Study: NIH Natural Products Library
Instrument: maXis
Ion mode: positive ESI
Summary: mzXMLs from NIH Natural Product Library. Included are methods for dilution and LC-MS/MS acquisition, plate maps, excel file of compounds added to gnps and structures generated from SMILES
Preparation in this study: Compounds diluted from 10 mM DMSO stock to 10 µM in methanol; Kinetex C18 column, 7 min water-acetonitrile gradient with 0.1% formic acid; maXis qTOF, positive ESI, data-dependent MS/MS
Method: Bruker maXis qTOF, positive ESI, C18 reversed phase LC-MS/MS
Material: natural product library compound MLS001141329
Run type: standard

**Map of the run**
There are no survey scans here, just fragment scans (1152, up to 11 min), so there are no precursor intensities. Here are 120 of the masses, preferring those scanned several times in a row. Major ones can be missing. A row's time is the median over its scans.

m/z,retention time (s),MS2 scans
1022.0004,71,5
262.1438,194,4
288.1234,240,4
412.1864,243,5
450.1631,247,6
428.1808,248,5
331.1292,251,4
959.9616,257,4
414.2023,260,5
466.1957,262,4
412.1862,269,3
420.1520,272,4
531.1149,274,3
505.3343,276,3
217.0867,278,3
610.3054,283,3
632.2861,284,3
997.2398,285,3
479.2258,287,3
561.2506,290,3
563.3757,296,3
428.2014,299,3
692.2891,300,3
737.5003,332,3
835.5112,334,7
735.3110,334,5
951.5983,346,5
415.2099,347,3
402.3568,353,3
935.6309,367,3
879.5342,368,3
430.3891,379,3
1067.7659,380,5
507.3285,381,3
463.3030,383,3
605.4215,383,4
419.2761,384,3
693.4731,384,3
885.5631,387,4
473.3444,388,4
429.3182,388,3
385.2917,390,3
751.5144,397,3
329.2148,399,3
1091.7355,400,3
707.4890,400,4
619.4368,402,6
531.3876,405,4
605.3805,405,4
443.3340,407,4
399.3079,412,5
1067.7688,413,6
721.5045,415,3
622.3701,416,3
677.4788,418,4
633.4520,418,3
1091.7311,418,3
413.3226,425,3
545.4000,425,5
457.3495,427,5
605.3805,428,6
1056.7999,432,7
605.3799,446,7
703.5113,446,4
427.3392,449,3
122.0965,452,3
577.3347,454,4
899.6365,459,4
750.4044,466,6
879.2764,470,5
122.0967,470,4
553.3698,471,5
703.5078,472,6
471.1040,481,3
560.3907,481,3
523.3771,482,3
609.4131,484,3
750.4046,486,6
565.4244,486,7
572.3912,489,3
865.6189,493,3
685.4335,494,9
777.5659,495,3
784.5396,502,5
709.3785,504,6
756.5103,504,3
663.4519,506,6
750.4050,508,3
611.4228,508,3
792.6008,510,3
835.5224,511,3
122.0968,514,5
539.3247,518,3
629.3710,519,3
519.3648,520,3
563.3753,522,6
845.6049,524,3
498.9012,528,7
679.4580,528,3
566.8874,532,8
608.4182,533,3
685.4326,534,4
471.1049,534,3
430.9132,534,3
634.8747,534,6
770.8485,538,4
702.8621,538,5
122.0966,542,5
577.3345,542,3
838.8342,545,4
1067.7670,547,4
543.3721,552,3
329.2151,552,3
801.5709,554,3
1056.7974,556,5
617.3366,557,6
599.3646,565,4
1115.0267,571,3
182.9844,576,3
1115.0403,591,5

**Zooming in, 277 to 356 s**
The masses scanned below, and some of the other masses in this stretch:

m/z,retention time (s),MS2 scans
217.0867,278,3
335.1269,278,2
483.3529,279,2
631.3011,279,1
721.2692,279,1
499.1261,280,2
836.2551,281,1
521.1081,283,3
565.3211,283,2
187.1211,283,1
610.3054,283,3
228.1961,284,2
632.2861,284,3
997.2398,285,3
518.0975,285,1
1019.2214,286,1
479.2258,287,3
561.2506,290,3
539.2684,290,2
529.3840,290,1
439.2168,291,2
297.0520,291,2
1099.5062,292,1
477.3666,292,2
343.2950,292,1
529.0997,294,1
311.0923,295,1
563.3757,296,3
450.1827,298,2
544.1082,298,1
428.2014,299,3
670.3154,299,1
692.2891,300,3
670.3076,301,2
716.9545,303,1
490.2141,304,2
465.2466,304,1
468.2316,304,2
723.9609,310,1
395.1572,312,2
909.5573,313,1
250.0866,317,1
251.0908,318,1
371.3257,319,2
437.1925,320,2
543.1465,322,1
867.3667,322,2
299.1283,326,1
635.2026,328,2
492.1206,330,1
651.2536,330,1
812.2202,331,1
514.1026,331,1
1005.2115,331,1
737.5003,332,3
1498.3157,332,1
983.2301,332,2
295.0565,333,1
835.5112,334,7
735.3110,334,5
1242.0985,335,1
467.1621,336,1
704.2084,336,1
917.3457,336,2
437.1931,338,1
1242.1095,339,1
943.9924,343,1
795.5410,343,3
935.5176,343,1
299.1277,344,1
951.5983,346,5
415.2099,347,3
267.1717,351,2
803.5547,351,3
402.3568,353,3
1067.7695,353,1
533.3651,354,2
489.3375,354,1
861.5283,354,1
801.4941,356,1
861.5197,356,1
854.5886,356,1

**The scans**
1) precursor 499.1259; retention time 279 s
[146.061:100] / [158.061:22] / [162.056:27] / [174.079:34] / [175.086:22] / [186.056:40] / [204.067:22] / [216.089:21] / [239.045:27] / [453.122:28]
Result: Composition C25H24ClN2O7+; not identified further.
Peaks:
453.122: C24H22ClN2O5+
216.089: C9H14NO5+
204.067: C11H10NO3+
186.056: C11H8NO2+
175.086: C10H11N2O+
162.056: C9H8NO2+
158.061: C10H8NO+
146.061: C9H8NO+

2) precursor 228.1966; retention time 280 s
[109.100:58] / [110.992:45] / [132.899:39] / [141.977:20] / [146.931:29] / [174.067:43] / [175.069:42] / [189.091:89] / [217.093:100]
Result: Tentative composition C13H26NO2+. A better scan would help confirm this. Some main peaks are unassigned, so the spectrum may be mixed.

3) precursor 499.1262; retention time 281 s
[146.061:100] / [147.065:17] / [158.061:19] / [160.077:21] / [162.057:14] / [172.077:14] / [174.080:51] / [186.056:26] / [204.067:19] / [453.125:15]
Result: Composition C25H24ClN2O7+; not identified further.
Peaks:
453.125: C24H22ClN2O5+
204.067: C11H10NO3+
186.056: C11H8NO2+
172.077: C11H10NO+
162.057: C9H8NO2+
160.077: C10H10NO+
158.061: C10H8NO+
146.061: C9H8NO+

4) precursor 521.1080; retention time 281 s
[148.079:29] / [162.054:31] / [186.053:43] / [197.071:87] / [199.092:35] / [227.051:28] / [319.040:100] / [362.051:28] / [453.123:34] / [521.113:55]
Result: Likely formula C25H23ClN2O7 ([M+Na]+, ion C25H23ClN2NaO7+). Another ion of the same compound would help confirm this.
Peaks:
521.113: C25H23ClN2NaO7+ precursor
199.092: C5H15N2O6+

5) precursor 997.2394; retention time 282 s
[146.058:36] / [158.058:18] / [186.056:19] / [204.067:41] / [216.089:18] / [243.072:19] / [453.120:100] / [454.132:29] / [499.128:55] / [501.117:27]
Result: Comes out with scan 4, and together they fit one molecule, C25H23ClN2O7, as [M+Na]+ there and [2M+H]+ here. That would make the ion C50H47Cl2N4O14+.
Peaks:
204.067: C11H10NO3+

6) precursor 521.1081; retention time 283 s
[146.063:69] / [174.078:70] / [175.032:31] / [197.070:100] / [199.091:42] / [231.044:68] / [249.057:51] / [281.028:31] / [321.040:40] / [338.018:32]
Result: Likely formula C25H23ClN2O7 ([M+Na]+, ion C25H23ClN2NaO7+). Another ion of the same compound would help confirm this.
Peaks:
338.018: C16H10ClNNaO4+
249.057: C16H9O3+
174.078: C7H12NO4+

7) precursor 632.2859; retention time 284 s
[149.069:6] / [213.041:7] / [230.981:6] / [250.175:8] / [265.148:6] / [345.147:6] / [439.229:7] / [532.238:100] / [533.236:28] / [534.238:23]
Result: Ranked ion formulas (unconfirmed): C33H46NO9S+ 0.08.

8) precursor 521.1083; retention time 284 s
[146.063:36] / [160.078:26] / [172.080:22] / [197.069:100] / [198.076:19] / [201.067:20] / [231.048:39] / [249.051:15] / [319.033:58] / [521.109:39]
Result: Tentative composition C25H23ClN2NaO7+. Another ion of the same compound would help confirm this.
Peaks:
521.109: C25H23ClN2NaO7+ precursor
160.078: C10H10NO+

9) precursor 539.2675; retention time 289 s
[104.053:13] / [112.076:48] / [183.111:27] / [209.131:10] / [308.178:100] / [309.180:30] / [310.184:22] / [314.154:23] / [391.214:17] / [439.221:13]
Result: Level 3: C26H39FN4O5S | [M+H]+ | CSCCC(NC(=O)OC(C)(C)C)C(=O)N1CCC(C(=O)NC(C)C(=O)NCc2ccc(F)cc2)CC1 or isomer.
Peaks:
112.076: C6H10NO+
104.053: C4H10NS+

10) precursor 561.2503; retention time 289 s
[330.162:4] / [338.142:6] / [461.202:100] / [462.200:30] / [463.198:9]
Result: Appears at about the same time as scan 9, and the two masses fit one molecule, C26H39FN4O5S, as [M+H]+ there and [M+Na]+ here. Best structure, with high confidence: CSCCC(NC(=O)OC(C)(C)C)C(=O)N1CCC(C(=O)NC(C)C(=O)NCc2ccc(F)cc2)CC1 (C26H39FN4O5S, [M+Na]+). Another ion of the same compound would help confirm this.

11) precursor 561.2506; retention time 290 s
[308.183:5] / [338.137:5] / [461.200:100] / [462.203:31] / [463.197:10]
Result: Elutes with scan 9, and together they fit one molecule, C26H39FN4O5S, as [M+H]+ there and [M+Na]+ here. Best structure, with high confidence: CSCCC(NC(=O)OC(C)(C)C)C(=O)N1CCC(C(=O)NC(C)C(=O)NCc2ccc(F)cc2)CC1 (C26H39FN4O5S, [M+Na]+). Another ion of the same compound would help confirm this.

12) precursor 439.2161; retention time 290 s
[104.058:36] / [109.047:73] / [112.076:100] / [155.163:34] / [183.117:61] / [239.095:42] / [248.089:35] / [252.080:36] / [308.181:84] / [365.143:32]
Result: Likely CSCCC(N)C(=O)N1CCC(C(=O)NC(C)C(=O)NCc2ccc(F)cc2)CC1 (C21H31FN4O3S, [M+H]+). Likely class: Carboxylic acids and derivatives.
Peaks:
365.143: C17H22FN4O2S+
112.076: C6H10NO+
109.047: C4H10FS+
Candidates for C21H31FN4O3S [M+H]+, with the chance of each:
CSCCC(N)C(=O)N1CCC(C(=O)NC(C)C(=O)NCc2ccc(F)cc2)CC1 (0.83)
not listed (0.17)

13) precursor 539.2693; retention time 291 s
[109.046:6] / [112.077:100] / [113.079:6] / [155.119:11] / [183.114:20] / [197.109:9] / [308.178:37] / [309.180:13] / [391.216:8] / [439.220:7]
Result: Comes out with scan 10, and together they fit one molecule, C26H39FN4O5S, as [M+Na]+ there and [M+H]+ here. [M+H]+ of C26H39FN4O5S; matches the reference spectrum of CSCCC(NC(=O)OC(C)(C)C)C(=O)N1CCC(C(=O)NC(C)C(=O)NCc2ccc(F)cc2)CC1.
Peaks:
155.119: C8H15N2O+
112.077: C6H10NO+
109.046: C7H6F+ fluorobenzyl

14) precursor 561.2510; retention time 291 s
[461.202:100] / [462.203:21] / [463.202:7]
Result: Comes out with scan 9, and together they fit one molecule, C26H39FN4O5S, as [M+H]+ there and [M+Na]+ here. Best structure, with high confidence: CSCCC(NC(=O)OC(C)(C)C)C(=O)N1CCC(C(=O)NC(C)C(=O)NCc2ccc(F)cc2)CC1 (C26H39FN4O5S, [M+Na]+). Another ion of the same compound would help confirm this.

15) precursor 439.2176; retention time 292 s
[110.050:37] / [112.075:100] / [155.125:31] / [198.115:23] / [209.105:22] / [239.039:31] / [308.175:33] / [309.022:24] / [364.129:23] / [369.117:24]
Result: Likely CSCCC(N)C(=O)N1CCC(C(=O)NC(C)C(=O)NCc2ccc(F)cc2)CC1 (C21H31FN4O3S, [M+H]+). A better scan would help confirm this.
Peaks:
155.125: C10H16F+
112.075: C6H10NO+
Candidates for C21H31FN4O3S [M+H]+, with the chance of each:
CSCCC(N)C(=O)N1CCC(C(=O)NC(C)C(=O)NCc2ccc(F)cc2)CC1 (0.77)
not listed (0.23)

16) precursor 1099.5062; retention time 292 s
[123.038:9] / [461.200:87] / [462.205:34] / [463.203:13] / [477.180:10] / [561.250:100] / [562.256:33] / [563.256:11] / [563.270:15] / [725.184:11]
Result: Comes out with scan 10, and together they fit one molecule, C26H39FN4O5S, as [M+Na]+ there and [2M+Na]+ here. The ion is then C52H78F2N8NaO10S2+.

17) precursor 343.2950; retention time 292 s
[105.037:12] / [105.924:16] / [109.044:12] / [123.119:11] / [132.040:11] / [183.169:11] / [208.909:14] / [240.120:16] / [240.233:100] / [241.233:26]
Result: Tentative composition C19H39N2O3+. Some main peaks are unassigned, so the spectrum may be mixed.

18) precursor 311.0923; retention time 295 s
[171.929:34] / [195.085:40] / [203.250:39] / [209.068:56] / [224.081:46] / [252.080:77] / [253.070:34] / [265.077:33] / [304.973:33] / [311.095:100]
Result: Tentative composition C18H15O5+. A better scan would help confirm this. Some main peaks are unassigned, so the spectrum may be mixed.

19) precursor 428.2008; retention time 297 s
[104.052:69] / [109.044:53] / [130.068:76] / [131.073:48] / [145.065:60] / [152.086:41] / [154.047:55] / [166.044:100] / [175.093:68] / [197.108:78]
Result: No annotation.

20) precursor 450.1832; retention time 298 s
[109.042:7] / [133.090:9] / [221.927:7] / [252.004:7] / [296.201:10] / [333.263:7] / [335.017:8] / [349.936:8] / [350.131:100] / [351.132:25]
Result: Ranked ion formulas (unconfirmed): C17H34NNaO9P+ 0.21.

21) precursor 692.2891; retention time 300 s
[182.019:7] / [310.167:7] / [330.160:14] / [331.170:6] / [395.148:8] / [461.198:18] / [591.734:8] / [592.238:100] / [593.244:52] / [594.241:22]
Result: Ranked ion formulas (unconfirmed): C34H46NO14+ 0.13.

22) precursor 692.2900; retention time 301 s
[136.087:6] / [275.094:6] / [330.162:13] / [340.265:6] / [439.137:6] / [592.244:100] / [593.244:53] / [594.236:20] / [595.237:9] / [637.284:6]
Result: Ranked ion formulas (unconfirmed): C34H46NO14+ 0.16.

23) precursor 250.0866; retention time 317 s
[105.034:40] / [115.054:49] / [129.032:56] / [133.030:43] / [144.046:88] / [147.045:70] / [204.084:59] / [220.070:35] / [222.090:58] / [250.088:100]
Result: Likely formula C16H11NO2 ([M+H]+, ion C16H12NO2+).

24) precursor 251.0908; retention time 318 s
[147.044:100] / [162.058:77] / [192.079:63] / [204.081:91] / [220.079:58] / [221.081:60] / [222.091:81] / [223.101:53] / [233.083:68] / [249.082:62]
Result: Tentative composition C16H12NO2+. The selected precursor is its M+1 isotope peak.

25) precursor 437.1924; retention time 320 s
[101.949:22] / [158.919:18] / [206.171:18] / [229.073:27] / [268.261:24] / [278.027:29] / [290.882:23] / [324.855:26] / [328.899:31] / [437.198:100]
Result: Tentative composition C24H30NaO6+. A better scan would help confirm this. Some main peaks are unassigned, so the spectrum may be mixed.

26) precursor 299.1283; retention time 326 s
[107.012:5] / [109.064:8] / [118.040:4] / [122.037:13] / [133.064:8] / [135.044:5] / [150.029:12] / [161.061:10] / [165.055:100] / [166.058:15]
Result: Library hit: O=C(C=Cc1ccc(OC)cc1)c1ccc(OC)cc1OC; C18H18O4; [M+H]+.
Peaks:
165.055: C9H9O3+ (*C(=O)c1ccc(OC)cc1OC)
161.061: C10H9O2+ (*C(=O)C=Cc1ccc(OC)cc1)
135.044: C8H7O2+ methylenedioxybenzyl or methoxybenzoyl
133.064: C9H9O+ (*C=Cc1ccc(OC)cc1)
109.064: C7H9O+ (*c1ccc(OC)cc1)

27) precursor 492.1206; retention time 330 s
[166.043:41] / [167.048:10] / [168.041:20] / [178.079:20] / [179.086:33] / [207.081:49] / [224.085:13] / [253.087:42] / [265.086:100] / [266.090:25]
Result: C27H22ClNO6, [M+H]+, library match (level 2). SMILES Cc1c(OCC(=O)NC(Cc2ccc(Cl)cc2)C(=O)O)ccc2c(-c3ccccc3)cc(=O)oc12.
Peaks:
224.085: C12H15ClNO+
168.041: C5H11ClNO3+
166.043: C9H9ClN+

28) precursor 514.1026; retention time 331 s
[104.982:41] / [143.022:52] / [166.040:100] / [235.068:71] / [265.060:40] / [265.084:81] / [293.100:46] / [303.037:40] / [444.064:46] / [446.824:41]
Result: Appears at about the same time as scan 27, and the two masses fit one molecule, C27H22ClNO6, as [M+H]+ there and [M+Na]+ here. Tentatively Cc1c(OCC(=O)NC(Cc2ccc(Cl)cc2)C(=O)O)ccc2c(-c3ccccc3)cc(=O)oc12 (C27H22ClNO6, [M+Na]+). Another ion of the same compound would help confirm this.
Peaks:
303.037: C14H13ClNaO4+
143.022: C5H9ClNaO+
104.982: C2HO5+

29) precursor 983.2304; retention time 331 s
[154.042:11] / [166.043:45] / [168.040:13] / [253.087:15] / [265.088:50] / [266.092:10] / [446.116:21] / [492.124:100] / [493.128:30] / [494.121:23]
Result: Elutes with scan 27, and together they fit one molecule, C27H22ClNO6, as [M+H]+ there and [2M+H]+ here. Tentatively Cc1c(OCC(=O)NC(Cc2ccc(Cl)cc2)C(=O)O)ccc2c(-c3ccccc3)cc(=O)oc12 (C27H22ClNO6, [2M+H]+). Another ion of the same compound would help confirm this.
Peaks:
166.043: C9H9ClN+
154.042: C8H9ClN+

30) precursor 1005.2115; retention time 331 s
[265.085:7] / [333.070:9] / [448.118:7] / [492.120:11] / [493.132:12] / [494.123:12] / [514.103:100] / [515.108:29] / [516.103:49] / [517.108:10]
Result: Appears at about the same time as scan 27, and together they fit one molecule, C27H22ClNO6, as [M+H]+ there and [2M+Na]+ here. Tentatively Cc1c(OCC(=O)NC(Cc2ccc(Cl)cc2)C(=O)O)ccc2c(-c3ccccc3)cc(=O)oc12 (C27H22ClNO6, [2M+Na]+). Another ion of the same compound would help confirm this.

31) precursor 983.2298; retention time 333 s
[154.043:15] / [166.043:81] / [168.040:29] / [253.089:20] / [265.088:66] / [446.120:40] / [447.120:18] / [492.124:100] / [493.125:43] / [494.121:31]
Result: Elutes with scan 27, and together they fit one molecule, C27H22ClNO6, as [M+H]+ there and [2M+H]+ here. [2M+H]+ of C27H22ClNO6; a weak lead is Cc1c(OCC(=O)NC(Cc2ccc(Cl)cc2)C(=O)O)ccc2c(-c3ccccc3)cc(=O)oc12 or something close to it. Another ion of the same compound would help confirm this.
Peaks:
166.043: C9H9ClN+
154.043: C8H9ClN+

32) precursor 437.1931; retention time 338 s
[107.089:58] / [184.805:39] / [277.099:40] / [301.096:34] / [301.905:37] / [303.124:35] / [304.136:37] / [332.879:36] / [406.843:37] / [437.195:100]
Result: Tentative composition C24H30NaO6+. Another ion of the same compound would help confirm this. Some main peaks are unassigned, so the spectrum may be mixed.

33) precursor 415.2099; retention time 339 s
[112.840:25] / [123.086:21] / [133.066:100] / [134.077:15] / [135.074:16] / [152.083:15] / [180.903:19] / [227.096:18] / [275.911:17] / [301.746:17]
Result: Tentative composition C24H31O6+. A better scan would help confirm this. Some main peaks are unassigned, so the spectrum may be mixed.

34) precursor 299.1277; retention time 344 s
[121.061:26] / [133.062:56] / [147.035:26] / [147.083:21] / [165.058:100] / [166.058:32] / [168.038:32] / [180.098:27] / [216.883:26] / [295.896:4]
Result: Composition C18H19O4+; not identified further. Some main peaks are unassigned, so the spectrum may be mixed.

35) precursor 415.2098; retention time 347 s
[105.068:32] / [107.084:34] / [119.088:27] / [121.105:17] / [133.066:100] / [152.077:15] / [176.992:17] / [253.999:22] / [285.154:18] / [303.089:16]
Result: Tentative composition C24H31O6+. A better scan would help confirm this. Some main peaks are unassigned, so the spectrum may be mixed.

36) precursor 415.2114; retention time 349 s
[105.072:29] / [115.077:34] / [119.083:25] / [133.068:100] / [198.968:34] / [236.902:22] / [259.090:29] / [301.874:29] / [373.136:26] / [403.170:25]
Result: Tentative composition C24H31O6+. A better scan would help confirm this. Some main peaks are unassigned, so the spectrum may be mixed.

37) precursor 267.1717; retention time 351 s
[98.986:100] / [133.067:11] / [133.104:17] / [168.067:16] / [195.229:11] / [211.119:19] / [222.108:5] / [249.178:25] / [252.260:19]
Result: Tentative composition C12H28O4P+. Some main peaks are unassigned, so the spectrum may be mixed.

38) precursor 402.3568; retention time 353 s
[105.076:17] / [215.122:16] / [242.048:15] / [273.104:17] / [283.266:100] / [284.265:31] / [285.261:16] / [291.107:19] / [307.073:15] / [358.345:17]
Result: Tentative composition C23H48NO4+. A better scan would help confirm this. Some main peaks are unassigned, so the spectrum may be mixed.

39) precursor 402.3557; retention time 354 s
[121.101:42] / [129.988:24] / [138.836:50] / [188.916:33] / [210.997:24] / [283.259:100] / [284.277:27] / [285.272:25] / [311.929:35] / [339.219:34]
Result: Tentative composition C23H48NO4+. A better scan would help confirm this. Some main peaks are unassigned, so the spectrum may be mixed.

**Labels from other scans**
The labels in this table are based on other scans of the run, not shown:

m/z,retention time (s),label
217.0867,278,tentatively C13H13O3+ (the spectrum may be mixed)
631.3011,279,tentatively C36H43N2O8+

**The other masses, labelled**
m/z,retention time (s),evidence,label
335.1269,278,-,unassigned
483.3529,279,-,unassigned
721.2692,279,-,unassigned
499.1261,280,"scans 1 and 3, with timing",probably [M+H]+ of the molecule that gives 521.1081 (C25H23ClN2O7)
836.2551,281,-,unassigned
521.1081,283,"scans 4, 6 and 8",probably C25H23ClN2O7 [M+Na]+
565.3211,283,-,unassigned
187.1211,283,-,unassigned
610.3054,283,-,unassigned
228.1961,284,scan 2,tentatively C13H26NO2+ (the spectrum may be mixed)
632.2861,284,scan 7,unassigned
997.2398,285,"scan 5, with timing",probably [2M+H]+ of the molecule that gives 521.1081 (C25H23ClN2O7)
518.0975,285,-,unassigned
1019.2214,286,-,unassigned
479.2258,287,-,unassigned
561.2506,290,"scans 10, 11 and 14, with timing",probably [M+Na]+ of the molecule that gives 539.2684 (C26H39FN4O5S)
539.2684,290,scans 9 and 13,"putatively CSCCC(NC(=O)OC(C)(C)C)C(=O)N1CCC(C(=O)NC(C)C(=O)NCc2ccc(F)cc2)CC1, C26H39FN4O5S [M+H]+"
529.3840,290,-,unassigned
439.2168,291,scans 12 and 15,"likely CSCCC(N)C(=O)N1CCC(C(=O)NC(C)C(=O)NCc2ccc(F)cc2)CC1, C21H31FN4O3S [M+H]+"
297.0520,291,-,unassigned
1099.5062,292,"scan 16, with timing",probably [2M+Na]+ of the molecule that gives 539.2684 (C26H39FN4O5S)
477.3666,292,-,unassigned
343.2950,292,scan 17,tentatively C19H39N2O3+ (the spectrum may be mixed)
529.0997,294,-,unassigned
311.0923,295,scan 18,tentatively C18H15O5+ (the spectrum may be mixed)
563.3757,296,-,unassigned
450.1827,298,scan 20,unassigned
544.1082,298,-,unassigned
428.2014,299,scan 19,unassigned
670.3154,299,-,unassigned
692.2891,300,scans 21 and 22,unassigned
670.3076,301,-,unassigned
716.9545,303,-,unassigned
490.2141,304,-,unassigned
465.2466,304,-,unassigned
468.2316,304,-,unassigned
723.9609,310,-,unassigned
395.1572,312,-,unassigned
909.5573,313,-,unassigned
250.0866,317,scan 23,probably C16H11NO2 [M+H]+
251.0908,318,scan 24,perhaps an isotope peak of C16H12NO2+
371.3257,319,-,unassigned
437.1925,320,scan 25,tentatively C24H30NaO6+ (the spectrum may be mixed)
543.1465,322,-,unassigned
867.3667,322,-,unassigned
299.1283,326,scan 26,"putatively COc1ccc(C=CC(=O)c2ccc(OC)cc2OC)cc1, C18H18O4 [M+H]+"
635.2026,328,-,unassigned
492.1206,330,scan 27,"putatively Cc1c(OCC(=O)NC(Cc2ccc(Cl)cc2)C(=O)O)ccc2c(-c3ccccc3)cc(=O)oc12, C27H22ClNO6 [M+H]+"
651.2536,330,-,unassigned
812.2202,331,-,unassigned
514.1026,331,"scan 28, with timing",probably [M+Na]+ of the molecule that gives 492.1206 (C27H22ClNO6)
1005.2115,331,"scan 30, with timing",probably [2M+Na]+ of the molecule that gives 492.1206 (C27H22ClNO6)
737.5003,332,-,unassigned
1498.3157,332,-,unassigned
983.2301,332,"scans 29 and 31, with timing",probably [2M+H]+ of the molecule that gives 492.1206 (C27H22ClNO6)
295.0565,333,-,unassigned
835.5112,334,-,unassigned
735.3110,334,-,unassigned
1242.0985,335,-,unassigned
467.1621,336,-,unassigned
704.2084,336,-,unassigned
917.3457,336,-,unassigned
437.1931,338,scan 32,tentatively C24H30NaO6+ (the spectrum may be mixed)
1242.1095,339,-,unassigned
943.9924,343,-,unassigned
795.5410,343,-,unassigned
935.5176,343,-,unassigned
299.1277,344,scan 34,probably C18H19O4+ (the spectrum may be mixed)
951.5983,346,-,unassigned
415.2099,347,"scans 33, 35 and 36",tentatively C24H31O6+ (the spectrum may be mixed)
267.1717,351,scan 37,tentatively C12H28O4P+ (the spectrum may be mixed)
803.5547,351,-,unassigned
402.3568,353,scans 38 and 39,tentatively C23H48NO4+ (the spectrum may be mixed)
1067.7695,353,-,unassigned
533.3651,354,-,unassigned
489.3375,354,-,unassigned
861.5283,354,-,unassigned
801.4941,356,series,"likely a PEG-type polymer or detergent, one of a series with steps of C2H4O"
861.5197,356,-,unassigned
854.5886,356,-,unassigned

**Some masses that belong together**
- At 283 s, 3 masses probably come from one molecule, C25H23ClN2O7: 521.1081 [M+Na]+, 499.1261 [M+H]+ and 997.2398 [2M+H]+.
- At 290 s, 3 masses probably come from one molecule, putatively CSCCC(NC(=O)OC(C)(C)C)C(=O)N1CCC(C(=O)NC(C)C(=O)NCc2ccc(F)cc2)CC1 (C26H39FN4O5S): 539.2684 [M+H]+, 561.2506 [M+Na]+ and 1099.5062 [2M+Na]+.
- At 330 s, 4 masses probably come from one molecule, putatively Cc1c(OCC(=O)NC(Cc2ccc(Cl)cc2)C(=O)O)ccc2c(-c3ccccc3)cc(=O)oc12 (C27H22ClNO6): 492.1206 [M+H]+, 514.1026 [M+Na]+, 983.2301 [2M+H]+ and 1005.2115 [2M+Na]+.